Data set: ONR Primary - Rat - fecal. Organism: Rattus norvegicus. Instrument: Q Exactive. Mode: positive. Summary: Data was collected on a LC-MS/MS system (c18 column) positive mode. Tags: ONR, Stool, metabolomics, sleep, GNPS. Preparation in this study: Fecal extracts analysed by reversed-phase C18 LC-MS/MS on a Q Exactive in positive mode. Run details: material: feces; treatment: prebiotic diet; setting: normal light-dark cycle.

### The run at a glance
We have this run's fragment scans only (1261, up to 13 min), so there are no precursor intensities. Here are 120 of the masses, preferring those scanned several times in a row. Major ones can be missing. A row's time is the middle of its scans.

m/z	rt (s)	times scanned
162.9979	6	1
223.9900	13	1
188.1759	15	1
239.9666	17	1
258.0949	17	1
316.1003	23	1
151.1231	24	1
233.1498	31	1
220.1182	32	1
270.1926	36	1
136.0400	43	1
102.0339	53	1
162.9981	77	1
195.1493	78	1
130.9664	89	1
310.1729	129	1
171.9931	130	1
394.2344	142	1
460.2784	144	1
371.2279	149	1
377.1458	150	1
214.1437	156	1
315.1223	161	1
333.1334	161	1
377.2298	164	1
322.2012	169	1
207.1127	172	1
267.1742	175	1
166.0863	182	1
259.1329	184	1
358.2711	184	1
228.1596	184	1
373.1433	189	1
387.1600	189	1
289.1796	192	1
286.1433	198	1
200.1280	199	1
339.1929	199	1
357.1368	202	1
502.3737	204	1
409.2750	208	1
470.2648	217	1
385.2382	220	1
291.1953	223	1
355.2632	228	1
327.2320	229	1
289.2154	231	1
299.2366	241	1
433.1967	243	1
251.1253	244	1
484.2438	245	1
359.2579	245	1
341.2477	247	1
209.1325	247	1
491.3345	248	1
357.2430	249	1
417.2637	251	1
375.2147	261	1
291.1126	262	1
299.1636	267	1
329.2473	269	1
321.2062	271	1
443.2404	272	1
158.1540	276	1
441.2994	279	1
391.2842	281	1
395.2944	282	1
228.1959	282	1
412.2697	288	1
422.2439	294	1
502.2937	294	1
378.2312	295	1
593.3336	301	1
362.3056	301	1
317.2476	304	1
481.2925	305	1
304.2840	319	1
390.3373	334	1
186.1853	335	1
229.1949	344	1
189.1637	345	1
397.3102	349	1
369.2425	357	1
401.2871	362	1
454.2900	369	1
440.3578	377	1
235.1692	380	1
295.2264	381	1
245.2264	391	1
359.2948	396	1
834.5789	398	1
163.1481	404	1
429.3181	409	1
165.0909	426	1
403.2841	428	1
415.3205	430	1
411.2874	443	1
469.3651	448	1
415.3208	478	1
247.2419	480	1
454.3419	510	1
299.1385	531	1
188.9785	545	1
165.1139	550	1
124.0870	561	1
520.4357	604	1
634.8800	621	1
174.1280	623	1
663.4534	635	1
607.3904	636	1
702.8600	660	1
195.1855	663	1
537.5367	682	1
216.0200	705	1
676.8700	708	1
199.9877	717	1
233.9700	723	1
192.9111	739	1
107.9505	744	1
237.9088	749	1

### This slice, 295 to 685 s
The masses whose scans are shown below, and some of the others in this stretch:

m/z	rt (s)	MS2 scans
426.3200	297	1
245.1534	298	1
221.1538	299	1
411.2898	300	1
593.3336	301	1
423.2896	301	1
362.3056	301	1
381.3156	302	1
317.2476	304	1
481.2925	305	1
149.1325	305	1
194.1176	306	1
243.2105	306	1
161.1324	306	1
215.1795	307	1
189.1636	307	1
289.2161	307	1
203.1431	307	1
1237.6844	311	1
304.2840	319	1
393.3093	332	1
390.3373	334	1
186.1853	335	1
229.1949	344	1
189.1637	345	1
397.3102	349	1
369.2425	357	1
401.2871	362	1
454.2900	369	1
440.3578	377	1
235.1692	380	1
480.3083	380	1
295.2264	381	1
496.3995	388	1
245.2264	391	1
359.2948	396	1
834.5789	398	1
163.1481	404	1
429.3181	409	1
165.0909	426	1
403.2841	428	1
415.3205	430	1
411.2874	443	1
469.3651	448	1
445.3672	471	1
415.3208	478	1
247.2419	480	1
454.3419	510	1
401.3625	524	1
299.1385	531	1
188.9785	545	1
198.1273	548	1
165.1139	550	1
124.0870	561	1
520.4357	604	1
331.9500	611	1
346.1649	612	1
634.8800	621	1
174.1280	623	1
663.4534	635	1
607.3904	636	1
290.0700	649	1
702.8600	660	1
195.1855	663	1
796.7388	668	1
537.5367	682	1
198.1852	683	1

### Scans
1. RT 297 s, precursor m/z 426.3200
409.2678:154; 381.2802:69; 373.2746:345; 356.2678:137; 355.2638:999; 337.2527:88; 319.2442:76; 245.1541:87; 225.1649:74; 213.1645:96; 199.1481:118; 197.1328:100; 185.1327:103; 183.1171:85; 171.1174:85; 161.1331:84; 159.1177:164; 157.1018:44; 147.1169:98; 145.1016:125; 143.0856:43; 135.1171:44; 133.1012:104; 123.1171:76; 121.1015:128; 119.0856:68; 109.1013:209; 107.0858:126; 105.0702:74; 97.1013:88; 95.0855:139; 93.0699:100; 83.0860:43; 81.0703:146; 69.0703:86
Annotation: Ion C24H44NO5+, likely [M+NH4]+ of C24H40O5; structure open.
Peak assignments:
- m/z 373.2746 C24H37O3+ (loss of 2 H2O + NH3)
- m/z 355.2638 C24H35O2+
- m/z 337.2527 C24H33O+
- m/z 225.1649 C17H21+
- m/z 213.1645 C16H21+
- m/z 199.1481 C15H19+
- m/z 197.1328 C15H17+
- m/z 185.1327 C14H17+
- m/z 183.1171 C14H15+
- m/z 171.1174 C13H15+
- m/z 161.1331 C12H17+
- m/z 159.1177 C12H15+
- m/z 157.1018 C12H13+
- m/z 147.1169 C11H15+
- m/z 145.1016 C11H13+
- m/z 143.0856 C11H11+
- m/z 135.1171 C10H15+
- m/z 133.1012 C10H13+
- m/z 123.1171 C9H15+
- m/z 121.1015 C9H13+
- m/z 119.0856 C9H11+
- m/z 109.1013 C8H13+
- m/z 107.0858 C8H11+
- m/z 105.0702 C8H9+
- m/z 97.1013 C7H13+
- m/z 95.0855 C7H11+
- m/z 93.0699 C7H9+
- m/z 83.0860 C6H11+
- m/z 81.0703 C6H9+
- m/z 69.0703 C5H9+

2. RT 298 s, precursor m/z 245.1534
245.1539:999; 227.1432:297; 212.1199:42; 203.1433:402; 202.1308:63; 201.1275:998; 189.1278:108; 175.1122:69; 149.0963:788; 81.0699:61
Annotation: Ion formula C16H21O2+; adduct and structure open.
Peak assignments:
- m/z 245.1539 precursor
- m/z 227.1432 C16H19O+ (loss of H2O)
- m/z 203.1433 C14H19O+ (loss of C2H2O)
- m/z 201.1275 C14H17O+ (loss of C2H4O)
- m/z 189.1278 C13H17O+ (loss of C3H4O)
- m/z 175.1122 C12H15O+ (loss of C4H6O)
- m/z 149.0963 C10H13O+ (loss of C6H8O)
- m/z 81.0699 C6H9+ (loss of C10H12O2)

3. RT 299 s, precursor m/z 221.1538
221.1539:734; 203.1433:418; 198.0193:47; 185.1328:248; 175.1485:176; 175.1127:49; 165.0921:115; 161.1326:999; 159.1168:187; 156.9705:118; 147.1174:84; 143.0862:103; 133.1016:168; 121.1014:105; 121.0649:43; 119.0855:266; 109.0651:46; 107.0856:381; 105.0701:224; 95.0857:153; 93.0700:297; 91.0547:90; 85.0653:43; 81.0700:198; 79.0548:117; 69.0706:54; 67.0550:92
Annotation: Ion formula C14H21O2+; adduct and structure open.
Peak assignments:
- m/z 221.1539 precursor
- m/z 203.1433 C14H19O+ (loss of H2O)
- m/z 185.1328 C14H17+ (loss of 2 H2O)
- m/z 175.1485 C13H19+ (loss of CH2O2)
- m/z 175.1127 C12H15O+ (loss of C2H6O)
- m/z 165.0921 C10H13O2+ (loss of C4H8)
- m/z 161.1326 C12H17+ (loss of C2H4O2)
- m/z 159.1168 C12H15+ (loss of C2H6O2)
- m/z 147.1174 C11H15+ (loss of C3H6O2)
- m/z 143.0862 C11H11+
- m/z 133.1016 C10H13+ (loss of C4H8O2)
- m/z 121.1014 C9H13+ (loss of C5H8O2)
- m/z 121.0649 C8H9O+ (loss of C6H12O)
- m/z 119.0855 C9H11+ (loss of C5H10O2)
- m/z 109.0651 C7H9O+ (loss of C7H12O)
- m/z 107.0856 C8H11+ (loss of C6H10O2)
- m/z 105.0701 C8H9+ (loss of C6H12O2)
- m/z 95.0857 C7H11+ (loss of C7H10O2)
- m/z 93.0700 C7H9+ (loss of C7H12O2)
- m/z 91.0547 C7H7+ (loss of C7H14O2)
- m/z 85.0653 C5H9O+ (loss of C9H12O)
- m/z 81.0700 C6H9+ (loss of C8H12O2)
- m/z 79.0548 C6H7+ (loss of C8H14O2)
- m/z 69.0706 C5H9+ (loss of C9H12O2)
- m/z 67.0550 C5H7+ (loss of C9H14O2)

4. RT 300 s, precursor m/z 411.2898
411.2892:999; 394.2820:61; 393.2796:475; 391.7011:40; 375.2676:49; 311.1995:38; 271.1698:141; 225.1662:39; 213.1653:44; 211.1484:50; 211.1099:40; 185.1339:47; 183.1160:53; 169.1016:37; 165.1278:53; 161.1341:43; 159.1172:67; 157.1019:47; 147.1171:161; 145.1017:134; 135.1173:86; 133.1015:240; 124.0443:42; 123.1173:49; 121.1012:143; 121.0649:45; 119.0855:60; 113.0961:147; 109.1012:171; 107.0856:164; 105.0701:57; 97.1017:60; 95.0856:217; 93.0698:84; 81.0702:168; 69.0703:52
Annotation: Ion formula C27H39O3+; adduct and structure open. Likely class: Steroids and steroid derivatives.
Peak assignments:
- m/z 411.2892 precursor
- m/z 393.2796 C27H37O2+ (loss of H2O)
- m/z 375.2676 C27H35O+ (loss of 2 H2O)
- m/z 271.1698 C18H23O2+ (loss of C9H16O)
- m/z 211.1484 C16H19+
- m/z 169.1016 C13H13+
- m/z 165.1278 C11H17O+
- m/z 159.1172 C12H15+
- m/z 157.1019 C12H13+
- m/z 147.1171 C11H15+
- m/z 145.1017 C11H13+
- m/z 135.1173 C10H15+
- m/z 133.1015 C10H13+
- m/z 123.1173 C9H15+
- m/z 121.1012 C9H13+
- m/z 121.0649 C8H9O+
- m/z 119.0855 C9H11+
- m/z 113.0961 C7H13O+
- m/z 109.1012 C8H13+
- m/z 107.0856 C8H11+
- m/z 105.0701 C8H9+
- m/z 97.1017 C7H13+
- m/z 95.0856 C7H11+
- m/z 93.0698 C7H9+
- m/z 81.0702 C6H9+
- m/z 69.0703 C5H9+

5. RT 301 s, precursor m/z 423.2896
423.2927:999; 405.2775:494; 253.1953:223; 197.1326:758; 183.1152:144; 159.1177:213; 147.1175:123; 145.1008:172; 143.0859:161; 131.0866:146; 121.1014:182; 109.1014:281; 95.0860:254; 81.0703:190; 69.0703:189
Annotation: Ion formula C28H39O3+; adduct and structure open. Likely class: Steroids and steroid derivatives.
Peak assignments:
- m/z 423.2927 precursor
- m/z 253.1953 C19H25+ (loss of C9H14O3)
- m/z 197.1326 C15H17+
- m/z 159.1177 C12H15+
- m/z 147.1175 C11H15+
- m/z 145.1008 C11H13+
- m/z 143.0859 C11H11+
- m/z 131.0866 C10H11+
- m/z 121.1014 C9H13+
- m/z 109.1014 C8H13+
- m/z 95.0860 C7H11+
- m/z 81.0703 C6H9+
- m/z 69.0703 C5H9+

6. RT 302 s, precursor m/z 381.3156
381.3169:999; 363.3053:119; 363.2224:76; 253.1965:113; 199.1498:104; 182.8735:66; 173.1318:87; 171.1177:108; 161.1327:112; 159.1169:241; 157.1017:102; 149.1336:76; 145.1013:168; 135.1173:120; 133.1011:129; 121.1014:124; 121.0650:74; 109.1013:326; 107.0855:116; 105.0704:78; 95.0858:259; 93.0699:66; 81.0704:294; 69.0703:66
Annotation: Ion formula C27H41O+; adduct and structure open.
Peak assignments:
- m/z 381.3169 precursor
- m/z 363.3053 C27H39+ (loss of H2O)
- m/z 253.1965 C19H25+ (loss of C8H16O)
- m/z 173.1318 C13H17+
- m/z 171.1177 C13H15+
- m/z 161.1327 C12H17+
- m/z 159.1169 C12H15+
- m/z 157.1017 C12H13+
- m/z 149.1336 C11H17+
- m/z 145.1013 C11H13+
- m/z 135.1173 C10H15+
- m/z 133.1011 C10H13+
- m/z 121.1014 C9H13+
- m/z 121.0650 C8H9O+
- m/z 109.1013 C8H13+
- m/z 107.0855 C8H11+
- m/z 105.0704 C8H9+
- m/z 95.0858 C7H11+
- m/z 93.0699 C7H9+
- m/z 81.0704 C6H9+
- m/z 69.0703 C5H9+

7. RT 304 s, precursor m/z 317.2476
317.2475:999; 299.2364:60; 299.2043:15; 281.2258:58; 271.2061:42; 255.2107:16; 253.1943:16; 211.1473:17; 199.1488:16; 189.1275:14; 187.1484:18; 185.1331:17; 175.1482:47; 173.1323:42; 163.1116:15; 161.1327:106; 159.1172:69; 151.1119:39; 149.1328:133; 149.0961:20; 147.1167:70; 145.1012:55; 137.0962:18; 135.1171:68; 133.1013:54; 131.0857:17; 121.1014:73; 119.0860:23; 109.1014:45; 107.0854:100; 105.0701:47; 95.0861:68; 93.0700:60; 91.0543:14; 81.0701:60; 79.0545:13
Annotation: Ion C21H33O2+, likely [M+H]+ of C21H32O2; structure open.
Peak assignments:
- m/z 317.2475 precursor
- m/z 299.2364 C21H31O+ (loss of H2O)
- m/z 281.2258 C21H29+ (loss of 2 H2O)
- m/z 271.2061 C19H27O+ (loss of C2H6O)
- m/z 255.2107 C19H27+ (loss of C2H6O2)
- m/z 199.1488 C15H19+ (loss of C6H14O2)
- m/z 189.1275 C13H17O+ (loss of C8H16O)
- m/z 187.1484 C14H19+ (loss of C7H14O2)
- m/z 185.1331 C14H17+ (loss of C7H16O2)
- m/z 175.1482 C13H19+ (loss of C8H14O2)
- m/z 173.1323 C13H17+ (loss of C8H16O2)
- m/z 163.1116 C11H15O+ (loss of C10H18O)
- m/z 161.1327 C12H17+ (loss of C9H16O2)
- m/z 159.1172 C12H15+ (loss of C9H18O2)
- m/z 151.1119 C10H15O+ (loss of C11H18O)
- m/z 149.1328 C11H17+ (loss of C10H16O2)
- m/z 149.0961 C10H13O+ (loss of C11H20O)
- m/z 147.1167 C11H15+ (loss of C10H18O2)
- m/z 145.1012 C11H13+ (loss of C10H20O2)
- m/z 137.0962 C9H13O+ (loss of C12H20O)
- m/z 135.1171 C10H15+ (loss of C11H18O2)
- m/z 133.1013 C10H13+ (loss of C11H20O2)
- m/z 131.0857 C10H11+ (loss of C11H22O2)
- m/z 121.1014 C9H13+ (loss of C12H20O2)
- m/z 119.0860 C9H11+ (loss of C12H22O2)
- m/z 109.1014 C8H13+
- m/z 107.0854 C8H11+
- m/z 105.0701 C8H9+
- m/z 95.0861 C7H11+
- m/z 93.0700 C7H9+
- m/z 91.0543 C7H7+
- m/z 81.0701 C6H9+
- m/z 79.0545 C6H7+

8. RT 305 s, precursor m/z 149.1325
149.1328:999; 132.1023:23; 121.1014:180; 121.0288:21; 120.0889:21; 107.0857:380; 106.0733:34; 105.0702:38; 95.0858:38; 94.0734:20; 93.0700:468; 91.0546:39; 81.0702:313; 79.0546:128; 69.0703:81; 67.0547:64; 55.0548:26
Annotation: Ion formula C11H17+; adduct and structure open. Possibly formed in the source.
Peak assignments:
- m/z 149.1328 precursor
- m/z 121.1014 C9H13+ (loss of C2H4)
- m/z 107.0857 C8H11+ (loss of C3H6)
- m/z 105.0702 C8H9+ (loss of C3H8)
- m/z 95.0858 C7H11+ (loss of C4H6)
- m/z 93.0700 C7H9+ (loss of C4H8)
- m/z 91.0546 C7H7+ (loss of C4H10)
- m/z 81.0702 C6H9+ (loss of C5H8)
- m/z 79.0546 C6H7+ (loss of C5H10)
- m/z 69.0703 C5H9+ (loss of C6H8)
- m/z 67.0547 C5H7+ (loss of C6H10)
- m/z 55.0548 C4H7+ (loss of C7H10)

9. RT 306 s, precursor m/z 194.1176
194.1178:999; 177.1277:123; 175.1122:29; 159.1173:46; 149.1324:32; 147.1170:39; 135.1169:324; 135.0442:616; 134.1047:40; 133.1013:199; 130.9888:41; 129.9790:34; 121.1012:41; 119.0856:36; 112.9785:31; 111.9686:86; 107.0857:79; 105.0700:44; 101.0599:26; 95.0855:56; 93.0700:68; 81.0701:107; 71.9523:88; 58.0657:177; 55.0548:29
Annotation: Ion formula C11H16NO2+; adduct and structure open.
Peak assignments:
- m/z 194.1178 precursor
- m/z 135.1169 C10H15+ (loss of CHNO2)
- m/z 135.0442 C8H7O2+ (loss of C3H9N)
- m/z 133.1013 C10H13+ (loss of CH3NO2)
- m/z 121.1012 C9H13+ (loss of C2H3NO2)
- m/z 119.0856 C9H11+ (loss of C2H5NO2)
- m/z 107.0857 C8H11+ (loss of C3H5NO2)
- m/z 105.0700 C8H9+ (loss of C3H7NO2)
- m/z 101.0599 C5H9O2+ (loss of C6H7N)
- m/z 95.0855 C7H11+ (loss of C4H5NO2)
- m/z 93.0700 C7H9+ (loss of C4H7NO2)
- m/z 81.0701 C6H9+ (loss of C5H7NO2)
- m/z 58.0657 C3H8N+ (loss of C8H8O2)
- m/z 55.0548 C4H7+ (loss of C7H9NO2)

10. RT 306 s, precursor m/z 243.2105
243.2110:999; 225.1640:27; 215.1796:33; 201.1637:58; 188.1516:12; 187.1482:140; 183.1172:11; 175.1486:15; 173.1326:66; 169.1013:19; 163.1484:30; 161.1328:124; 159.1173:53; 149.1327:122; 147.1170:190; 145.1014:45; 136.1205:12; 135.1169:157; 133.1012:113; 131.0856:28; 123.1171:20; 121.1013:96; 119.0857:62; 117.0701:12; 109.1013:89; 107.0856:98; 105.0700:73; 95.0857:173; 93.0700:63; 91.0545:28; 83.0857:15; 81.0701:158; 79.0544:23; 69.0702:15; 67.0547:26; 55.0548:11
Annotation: Ion formula C18H27+; adduct and structure open.
Peak assignments:
- m/z 243.2110 precursor
- m/z 215.1796 C16H23+ (loss of C2H4)
- m/z 201.1637 C15H21+ (loss of C3H6)
- m/z 187.1482 C14H19+ (loss of C4H8)
- m/z 175.1486 C13H19+ (loss of C5H8)
- m/z 173.1326 C13H17+ (loss of C5H10)
- m/z 163.1484 C12H19+ (loss of C6H8)
- m/z 161.1328 C12H17+ (loss of C6H10)
- m/z 159.1173 C12H15+ (loss of C6H12)
- m/z 149.1327 C11H17+ (loss of C7H10)
- m/z 147.1170 C11H15+ (loss of C7H12)
- m/z 145.1014 C11H13+ (loss of C7H14)
- m/z 135.1169 C10H15+ (loss of C8H12)
- m/z 133.1012 C10H13+ (loss of C8H14)
- m/z 131.0856 C10H11+ (loss of C8H16)
- m/z 123.1171 C9H15+ (loss of C9H12)
- m/z 121.1013 C9H13+ (loss of C9H14)
- m/z 119.0857 C9H11+ (loss of C9H16)
- m/z 117.0701 C9H9+ (loss of C9H18)
- m/z 109.1013 C8H13+ (loss of C10H14)
- m/z 107.0856 C8H11+ (loss of C10H16)
- m/z 105.0700 C8H9+ (loss of C10H18)
- m/z 95.0857 C7H11+ (loss of C11H16)
- m/z 93.0700 C7H9+ (loss of C11H18)
- m/z 91.0545 C7H7+ (loss of C11H20)
- m/z 83.0857 C6H11+ (loss of C12H16)
- m/z 81.0701 C6H9+ (loss of C12H18)
- m/z 79.0544 C6H7+ (loss of C12H20)
- m/z 69.0702 C5H9+ (loss of C13H18)
- m/z 67.0547 C5H7+ (loss of C13H20)
- m/z 55.0548 C4H7+ (loss of C14H20)

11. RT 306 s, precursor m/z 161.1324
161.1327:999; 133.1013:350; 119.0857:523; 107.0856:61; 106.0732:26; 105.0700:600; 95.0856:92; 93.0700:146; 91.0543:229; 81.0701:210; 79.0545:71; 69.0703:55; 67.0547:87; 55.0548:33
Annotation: Ion formula C12H17+; adduct and structure open.
Peak assignments:
- m/z 161.1327 precursor
- m/z 133.1013 C10H13+ (loss of C2H4)
- m/z 119.0857 C9H11+ (loss of C3H6)
- m/z 107.0856 C8H11+ (loss of C4H6)
- m/z 105.0700 C8H9+ (loss of C4H8)
- m/z 95.0856 C7H11+ (loss of C5H6)
- m/z 93.0700 C7H9+ (loss of C5H8)
- m/z 91.0543 C7H7+ (loss of C5H10)
- m/z 81.0701 C6H9+ (loss of C6H8)
- m/z 79.0545 C6H7+ (loss of C6H10)
- m/z 69.0703 C5H9+ (loss of C7H8)
- m/z 67.0547 C5H7+ (loss of C7H10)
- m/z 55.0548 C4H7+ (loss of C8H10)

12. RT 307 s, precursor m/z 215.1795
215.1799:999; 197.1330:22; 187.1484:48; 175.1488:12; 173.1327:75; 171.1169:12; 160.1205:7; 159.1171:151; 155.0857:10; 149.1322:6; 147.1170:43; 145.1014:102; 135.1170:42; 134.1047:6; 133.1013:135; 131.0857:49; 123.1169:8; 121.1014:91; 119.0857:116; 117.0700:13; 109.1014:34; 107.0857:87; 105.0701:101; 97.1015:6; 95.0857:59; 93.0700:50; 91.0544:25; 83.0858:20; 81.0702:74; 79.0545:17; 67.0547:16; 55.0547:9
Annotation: Ion formula C16H23+; adduct and structure open. Possibly formed in the source.
Peak assignments:
- m/z 215.1799 precursor
- m/z 187.1484 C14H19+ (loss of C2H4)
- m/z 175.1488 C13H19+ (loss of C3H4)
- m/z 173.1327 C13H17+ (loss of C3H6)
- m/z 171.1169 C13H15+ (loss of C3H8)
- m/z 159.1171 C12H15+ (loss of C4H8)
- m/z 149.1322 C11H17+ (loss of C5H6)
- m/z 147.1170 C11H15+ (loss of C5H8)
- m/z 145.1014 C11H13+ (loss of C5H10)
- m/z 135.1170 C10H15+ (loss of C6H8)
- m/z 133.1013 C10H13+ (loss of C6H10)
- m/z 131.0857 C10H11+ (loss of C6H12)
- m/z 123.1169 C9H15+ (loss of C7H8)
- m/z 121.1014 C9H13+ (loss of C7H10)
- m/z 119.0857 C9H11+ (loss of C7H12)
- m/z 117.0700 C9H9+ (loss of C7H14)
- m/z 109.1014 C8H13+ (loss of C8H10)
- m/z 107.0857 C8H11+ (loss of C8H12)
- m/z 105.0701 C8H9+ (loss of C8H14)
- m/z 97.1015 C7H13+ (loss of C9H10)
- m/z 95.0857 C7H11+ (loss of C9H12)
- m/z 93.0700 C7H9+ (loss of C9H14)
- m/z 91.0544 C7H7+ (loss of C9H16)
- m/z 83.0858 C6H11+ (loss of C10H12)
- m/z 81.0702 C6H9+ (loss of C10H14)
- m/z 79.0545 C6H7+ (loss of C10H16)
- m/z 67.0547 C5H7+ (loss of C11H16)
- m/z 55.0547 C4H7+ (loss of C12H16)

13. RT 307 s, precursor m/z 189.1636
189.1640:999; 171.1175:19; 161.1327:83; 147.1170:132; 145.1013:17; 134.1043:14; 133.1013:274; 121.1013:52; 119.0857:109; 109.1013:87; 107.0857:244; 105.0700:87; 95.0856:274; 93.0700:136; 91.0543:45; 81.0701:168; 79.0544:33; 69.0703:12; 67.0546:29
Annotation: Ion formula C14H21+; adduct and structure open.
Peak assignments:
- m/z 189.1640 precursor
- m/z 161.1327 C12H17+ (loss of C2H4)
- m/z 147.1170 C11H15+ (loss of C3H6)
- m/z 145.1013 C11H13+ (loss of C3H8)
- m/z 133.1013 C10H13+ (loss of C4H8)
- m/z 121.1013 C9H13+ (loss of C5H8)
- m/z 119.0857 C9H11+ (loss of C5H10)
- m/z 109.1013 C8H13+ (loss of C6H8)
- m/z 107.0857 C8H11+ (loss of C6H10)
- m/z 105.0700 C8H9+ (loss of C6H12)
- m/z 95.0856 C7H11+ (loss of C7H10)
- m/z 93.0700 C7H9+ (loss of C7H12)
- m/z 91.0543 C7H7+ (loss of C7H14)
- m/z 81.0701 C6H9+ (loss of C8H12)
- m/z 79.0544 C6H7+ (loss of C8H14)
- m/z 69.0703 C5H9+ (loss of C9H12)
- m/z 67.0546 C5H7+ (loss of C9H14)

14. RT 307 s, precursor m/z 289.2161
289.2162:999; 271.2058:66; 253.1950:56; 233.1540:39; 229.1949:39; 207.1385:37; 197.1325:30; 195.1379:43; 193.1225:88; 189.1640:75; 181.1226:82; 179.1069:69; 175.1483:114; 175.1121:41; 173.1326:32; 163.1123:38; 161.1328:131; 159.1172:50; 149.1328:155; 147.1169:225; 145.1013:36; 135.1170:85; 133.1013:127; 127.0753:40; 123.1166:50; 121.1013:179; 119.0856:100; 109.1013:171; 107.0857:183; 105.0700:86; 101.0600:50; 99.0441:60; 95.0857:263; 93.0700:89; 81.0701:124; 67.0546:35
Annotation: Ion formula C19H29O2+; adduct and structure open.
Peak assignments:
- m/z 289.2162 precursor
- m/z 271.2058 C19H27O+ (loss of H2O)
- m/z 253.1950 C19H25+ (loss of 2 H2O)
- m/z 233.1540 C15H21O2+ (loss of C4H8)
- m/z 229.1949 C17H25+ (loss of C2H4O2)
- m/z 207.1385 C13H19O2+ (loss of C6H10)
- m/z 195.1379 C12H19O2+ (loss of C7H10)
- m/z 193.1225 C12H17O2+ (loss of C7H12)
- m/z 189.1640 C14H21+ (loss of C5H8O2)
- m/z 181.1226 C11H17O2+ (loss of C8H12)
- m/z 179.1069 C11H15O2+ (loss of C8H14)
- m/z 175.1483 C13H19+ (loss of C6H10O2)
- m/z 175.1121 C12H15O+ (loss of C7H14O)
- m/z 173.1326 C13H17+ (loss of C6H12O2)
- m/z 163.1123 C11H15O+ (loss of C8H14O)
- m/z 161.1328 C12H17+ (loss of C7H12O2)
- m/z 159.1172 C12H15+ (loss of C7H14O2)
- m/z 149.1328 C11H17+ (loss of C8H12O2)
- m/z 147.1169 C11H15+ (loss of C8H14O2)
- m/z 145.1013 C11H13+ (loss of C8H16O2)
- m/z 135.1170 C10H15+ (loss of C9H14O2)
- m/z 133.1013 C10H13+ (loss of C9H16O2)
- m/z 127.0753 C7H11O2+ (loss of C12H18)
- m/z 123.1166 C9H15+ (loss of C10H14O2)
- m/z 121.1013 C9H13+ (loss of C10H16O2)
- m/z 119.0856 C9H11+ (loss of C10H18O2)
- m/z 109.1013 C8H13+ (loss of C11H16O2)
- m/z 107.0857 C8H11+ (loss of C11H18O2)
- m/z 105.0700 C8H9+ (loss of C11H20O2)
- m/z 101.0600 C5H9O2+ (loss of C14H20)
- m/z 99.0441 C5H7O2+ (loss of C14H22)
- m/z 95.0857 C7H11+ (loss of C12H18O2)
- m/z 93.0700 C7H9+ (loss of C12H20O2)
- m/z 81.0701 C6H9+
- m/z 67.0546 C5H7+

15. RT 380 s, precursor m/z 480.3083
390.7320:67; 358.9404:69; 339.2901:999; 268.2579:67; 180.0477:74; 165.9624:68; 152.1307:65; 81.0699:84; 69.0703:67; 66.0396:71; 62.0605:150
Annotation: [M+H]+ of LPE 18:1, C23H46NO7P (rule-based lipid annotation).
Peak assignments:
- m/z 339.2901 C21H39O3+ (loss of C2H8NO4P)
- m/z 81.0699 C6H9+
- m/z 69.0703 C5H9+
- m/z 62.0605 C2H8NO+

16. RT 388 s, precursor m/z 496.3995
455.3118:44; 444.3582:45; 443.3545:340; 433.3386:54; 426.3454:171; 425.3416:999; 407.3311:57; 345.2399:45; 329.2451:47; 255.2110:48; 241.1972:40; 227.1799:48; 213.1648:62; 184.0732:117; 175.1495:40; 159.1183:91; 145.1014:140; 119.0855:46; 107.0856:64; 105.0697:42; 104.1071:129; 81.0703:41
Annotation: Ion formula C29H54NO5+; adduct and structure open.
Peak assignments:
- m/z 443.3545 C29H47O3+ (loss of 2 H2O + NH3)
- m/z 425.3416 C29H45O2+
- m/z 407.3311 C29H43O+
- m/z 255.2110 C19H27+
- m/z 227.1799 C17H23+
- m/z 213.1648 C16H21+
- m/z 145.1014 C11H13+
- m/z 119.0855 C9H11+
- m/z 107.0856 C8H11+
- m/z 105.0697 C8H9+
- m/z 81.0703 C6H9+

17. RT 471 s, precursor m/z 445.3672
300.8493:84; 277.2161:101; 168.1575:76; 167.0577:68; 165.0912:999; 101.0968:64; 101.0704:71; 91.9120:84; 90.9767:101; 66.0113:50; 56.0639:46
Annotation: Best ion formula, uncertain: C29H49O3+.
Peak assignments:
- m/z 277.2161 C18H29O2+ (loss of C11H20O)
- m/z 165.0912 C10H13O2+
- m/z 101.0968 C6H13O+

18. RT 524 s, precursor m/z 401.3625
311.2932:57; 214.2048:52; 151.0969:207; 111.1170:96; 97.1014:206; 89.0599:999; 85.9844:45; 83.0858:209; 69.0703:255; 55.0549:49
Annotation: Ion C24H49O4+, likely [M+H]+ of C24H48O4; structure open.
Peak assignments:
- m/z 151.0969 C6H15O4+
- m/z 111.1170 C8H15+
- m/z 97.1014 C7H13+
- m/z 83.0858 C6H11+
- m/z 69.0703 C5H9+
- m/z 55.0549 C4H7+
Possible structures for C24H48O4 [M+H]+ (probability):
- 2-[2-[2-[(Z)-octadec-9-enoxy]ethoxy]ethoxy]ethanol, CCCCCCCCC=CCCCCCCCCOCCOCCOCCO: 47%
- something else: 53%

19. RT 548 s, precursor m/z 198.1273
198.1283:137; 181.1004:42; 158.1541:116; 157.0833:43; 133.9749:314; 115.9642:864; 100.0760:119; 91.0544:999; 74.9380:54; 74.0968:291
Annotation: Ion formula C14H16N+; adduct and structure open.

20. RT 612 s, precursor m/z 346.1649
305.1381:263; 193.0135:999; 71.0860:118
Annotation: Best ion formula, uncertain: C19H24NO5+. This ion alone may not settle the call.
Peak assignments:
- m/z 305.1381 C17H21O5+ (loss of C2H3N)
- m/z 193.0135 C9H5O5+ (loss of C10H19N)
- m/z 71.0860 C5H11+

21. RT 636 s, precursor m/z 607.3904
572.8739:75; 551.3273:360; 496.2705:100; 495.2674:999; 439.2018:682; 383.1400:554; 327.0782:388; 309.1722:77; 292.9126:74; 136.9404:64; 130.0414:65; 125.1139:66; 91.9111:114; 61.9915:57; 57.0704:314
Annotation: Ion C38H56O4P+, likely [M+H]+ of C38H55O4P; structure open. Likely class: Organic phosphoric acids and derivatives.
Peak assignments:
- m/z 551.3273 C34H48O4P+ (loss of C4H8)
- m/z 495.2674 C30H40O4P+ (loss of C8H16)
- m/z 383.1400 C22H24O4P+
- m/z 327.0782 C18H16O4P+
- m/z 57.0704 C4H9+
Possible structures for C38H55O4P [M+H]+ (probability):
- CC(C)(C)c1ccc(OP(=O)(Oc2ccc(C(C)(C)C)cc2C(C)(C)C)Oc2ccc(C(C)(C)C)cc2C(C)(C)C)cc1 (in silico): 15%
- (2-tert-butylphenyl) bis(2,4-ditert-butylphenyl) phosphate, CC(C)(C)c1ccc(OP(=O)(Oc2ccccc2C(C)(C)C)Oc2ccc(C(C)(C)C)cc2C(C)(C)C)c(C(C)(C)C)c1: 14%
- something else: 71%

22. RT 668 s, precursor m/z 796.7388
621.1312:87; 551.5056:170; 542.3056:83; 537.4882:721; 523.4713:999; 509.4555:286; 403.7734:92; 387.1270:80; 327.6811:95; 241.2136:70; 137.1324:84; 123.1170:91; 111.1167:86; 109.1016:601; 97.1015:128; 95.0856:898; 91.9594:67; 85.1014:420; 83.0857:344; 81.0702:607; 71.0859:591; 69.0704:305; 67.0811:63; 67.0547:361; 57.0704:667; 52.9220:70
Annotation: [M+NH4]+ of TG 46:0, C49H94O6 (rule-based lipid annotation).
Peak assignments:
- m/z 551.5056 C35H67O4+
- m/z 537.4882 C34H65O4+
- m/z 523.4713 C33H63O4+
- m/z 509.4555 C32H61O4+
- m/z 137.1324 C10H17+
- m/z 123.1170 C9H15+
- m/z 111.1167 C8H15+
- m/z 109.1016 C8H13+
- m/z 97.1015 C7H13+
- m/z 95.0856 C7H11+
- m/z 85.1014 C6H13+
- m/z 83.0857 C6H11+
- m/z 81.0702 C6H9+
- m/z 71.0859 C5H11+
- m/z 69.0704 C5H9+
- m/z 67.0547 C5H7+
- m/z 57.0704 C4H9+

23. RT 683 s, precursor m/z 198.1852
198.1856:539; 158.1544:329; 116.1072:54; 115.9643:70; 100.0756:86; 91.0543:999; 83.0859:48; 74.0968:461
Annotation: Ion C12H24NO+, likely [M+H]+ of C12H23NO; structure open.
Peak assignments:
- m/z 198.1856 precursor
- m/z 158.1544 C9H20NO+ (loss of C3H4)
- m/z 116.1072 C6H14NO+ (loss of C6H10)
- m/z 100.0756 C5H10NO+ (loss of C7H14)
- m/z 91.0543 C7H7+
- m/z 83.0859 C6H11+ (loss of C6H13NO)
- m/z 74.0968 C4H12N+ (loss of C8H12O)

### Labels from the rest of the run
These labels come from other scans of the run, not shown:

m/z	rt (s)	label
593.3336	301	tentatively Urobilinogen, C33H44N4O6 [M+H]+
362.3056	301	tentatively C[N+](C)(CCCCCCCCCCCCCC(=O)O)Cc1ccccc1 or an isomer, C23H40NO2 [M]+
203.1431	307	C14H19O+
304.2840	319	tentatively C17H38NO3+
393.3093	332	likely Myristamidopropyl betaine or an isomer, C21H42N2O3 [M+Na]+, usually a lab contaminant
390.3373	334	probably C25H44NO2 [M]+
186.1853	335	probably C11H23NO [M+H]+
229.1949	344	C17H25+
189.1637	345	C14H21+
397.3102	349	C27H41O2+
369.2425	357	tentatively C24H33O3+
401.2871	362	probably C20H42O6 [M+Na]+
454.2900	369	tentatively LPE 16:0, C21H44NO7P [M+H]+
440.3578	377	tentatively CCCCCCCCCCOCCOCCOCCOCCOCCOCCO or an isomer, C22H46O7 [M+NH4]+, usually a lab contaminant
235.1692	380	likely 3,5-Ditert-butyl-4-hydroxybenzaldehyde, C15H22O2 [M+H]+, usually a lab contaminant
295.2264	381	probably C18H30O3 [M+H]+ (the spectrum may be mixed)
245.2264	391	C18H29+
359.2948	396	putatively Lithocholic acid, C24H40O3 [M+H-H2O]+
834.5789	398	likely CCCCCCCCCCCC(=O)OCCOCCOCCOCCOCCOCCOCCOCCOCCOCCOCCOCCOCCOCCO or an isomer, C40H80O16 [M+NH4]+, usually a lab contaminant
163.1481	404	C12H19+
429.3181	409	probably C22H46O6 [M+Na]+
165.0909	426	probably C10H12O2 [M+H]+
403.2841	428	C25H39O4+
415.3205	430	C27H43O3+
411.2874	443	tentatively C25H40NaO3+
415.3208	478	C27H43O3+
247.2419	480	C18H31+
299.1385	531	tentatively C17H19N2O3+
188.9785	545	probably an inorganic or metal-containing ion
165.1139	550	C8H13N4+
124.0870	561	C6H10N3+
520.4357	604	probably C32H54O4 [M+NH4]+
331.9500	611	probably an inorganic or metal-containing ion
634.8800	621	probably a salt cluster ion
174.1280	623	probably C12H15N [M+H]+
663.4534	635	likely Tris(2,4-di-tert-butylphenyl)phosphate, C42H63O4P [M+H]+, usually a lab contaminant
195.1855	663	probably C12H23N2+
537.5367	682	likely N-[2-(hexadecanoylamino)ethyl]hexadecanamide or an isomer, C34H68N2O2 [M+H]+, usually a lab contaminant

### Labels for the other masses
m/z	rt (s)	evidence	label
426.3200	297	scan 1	probably C24H40O5 [M+NH4]+
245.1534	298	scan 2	C16H21O2+
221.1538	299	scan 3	C14H21O2+
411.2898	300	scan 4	C27H39O3+
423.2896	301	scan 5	C28H39O3+
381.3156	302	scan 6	C27H41O+
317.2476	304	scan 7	probably C21H32O2 [M+H]+
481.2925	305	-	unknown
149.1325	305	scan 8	C11H17+
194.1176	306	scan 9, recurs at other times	C11H16NO2+ (perhaps background, or a peak's tail)
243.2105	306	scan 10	C18H27+
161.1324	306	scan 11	C12H17+
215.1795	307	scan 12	C16H23+
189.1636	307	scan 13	C14H21+
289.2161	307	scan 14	C19H29O2+
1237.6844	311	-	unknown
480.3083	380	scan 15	LPE 18:1, C23H46NO7P [M+H]+
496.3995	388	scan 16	C29H54NO5+
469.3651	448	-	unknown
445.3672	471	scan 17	tentatively C29H49O3+
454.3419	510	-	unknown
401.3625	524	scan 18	probably C24H48O4 [M+H]+
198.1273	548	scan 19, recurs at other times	probably C14H16N+ (perhaps background, or a peak's tail)
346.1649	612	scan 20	tentatively C19H24NO5+
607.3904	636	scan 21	probably C38H55O4P [M+H]+
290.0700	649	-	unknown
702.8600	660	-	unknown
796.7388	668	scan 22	TG 46:0, C49H94O6 [M+NH4]+
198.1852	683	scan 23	probably C12H23NO [M+H]+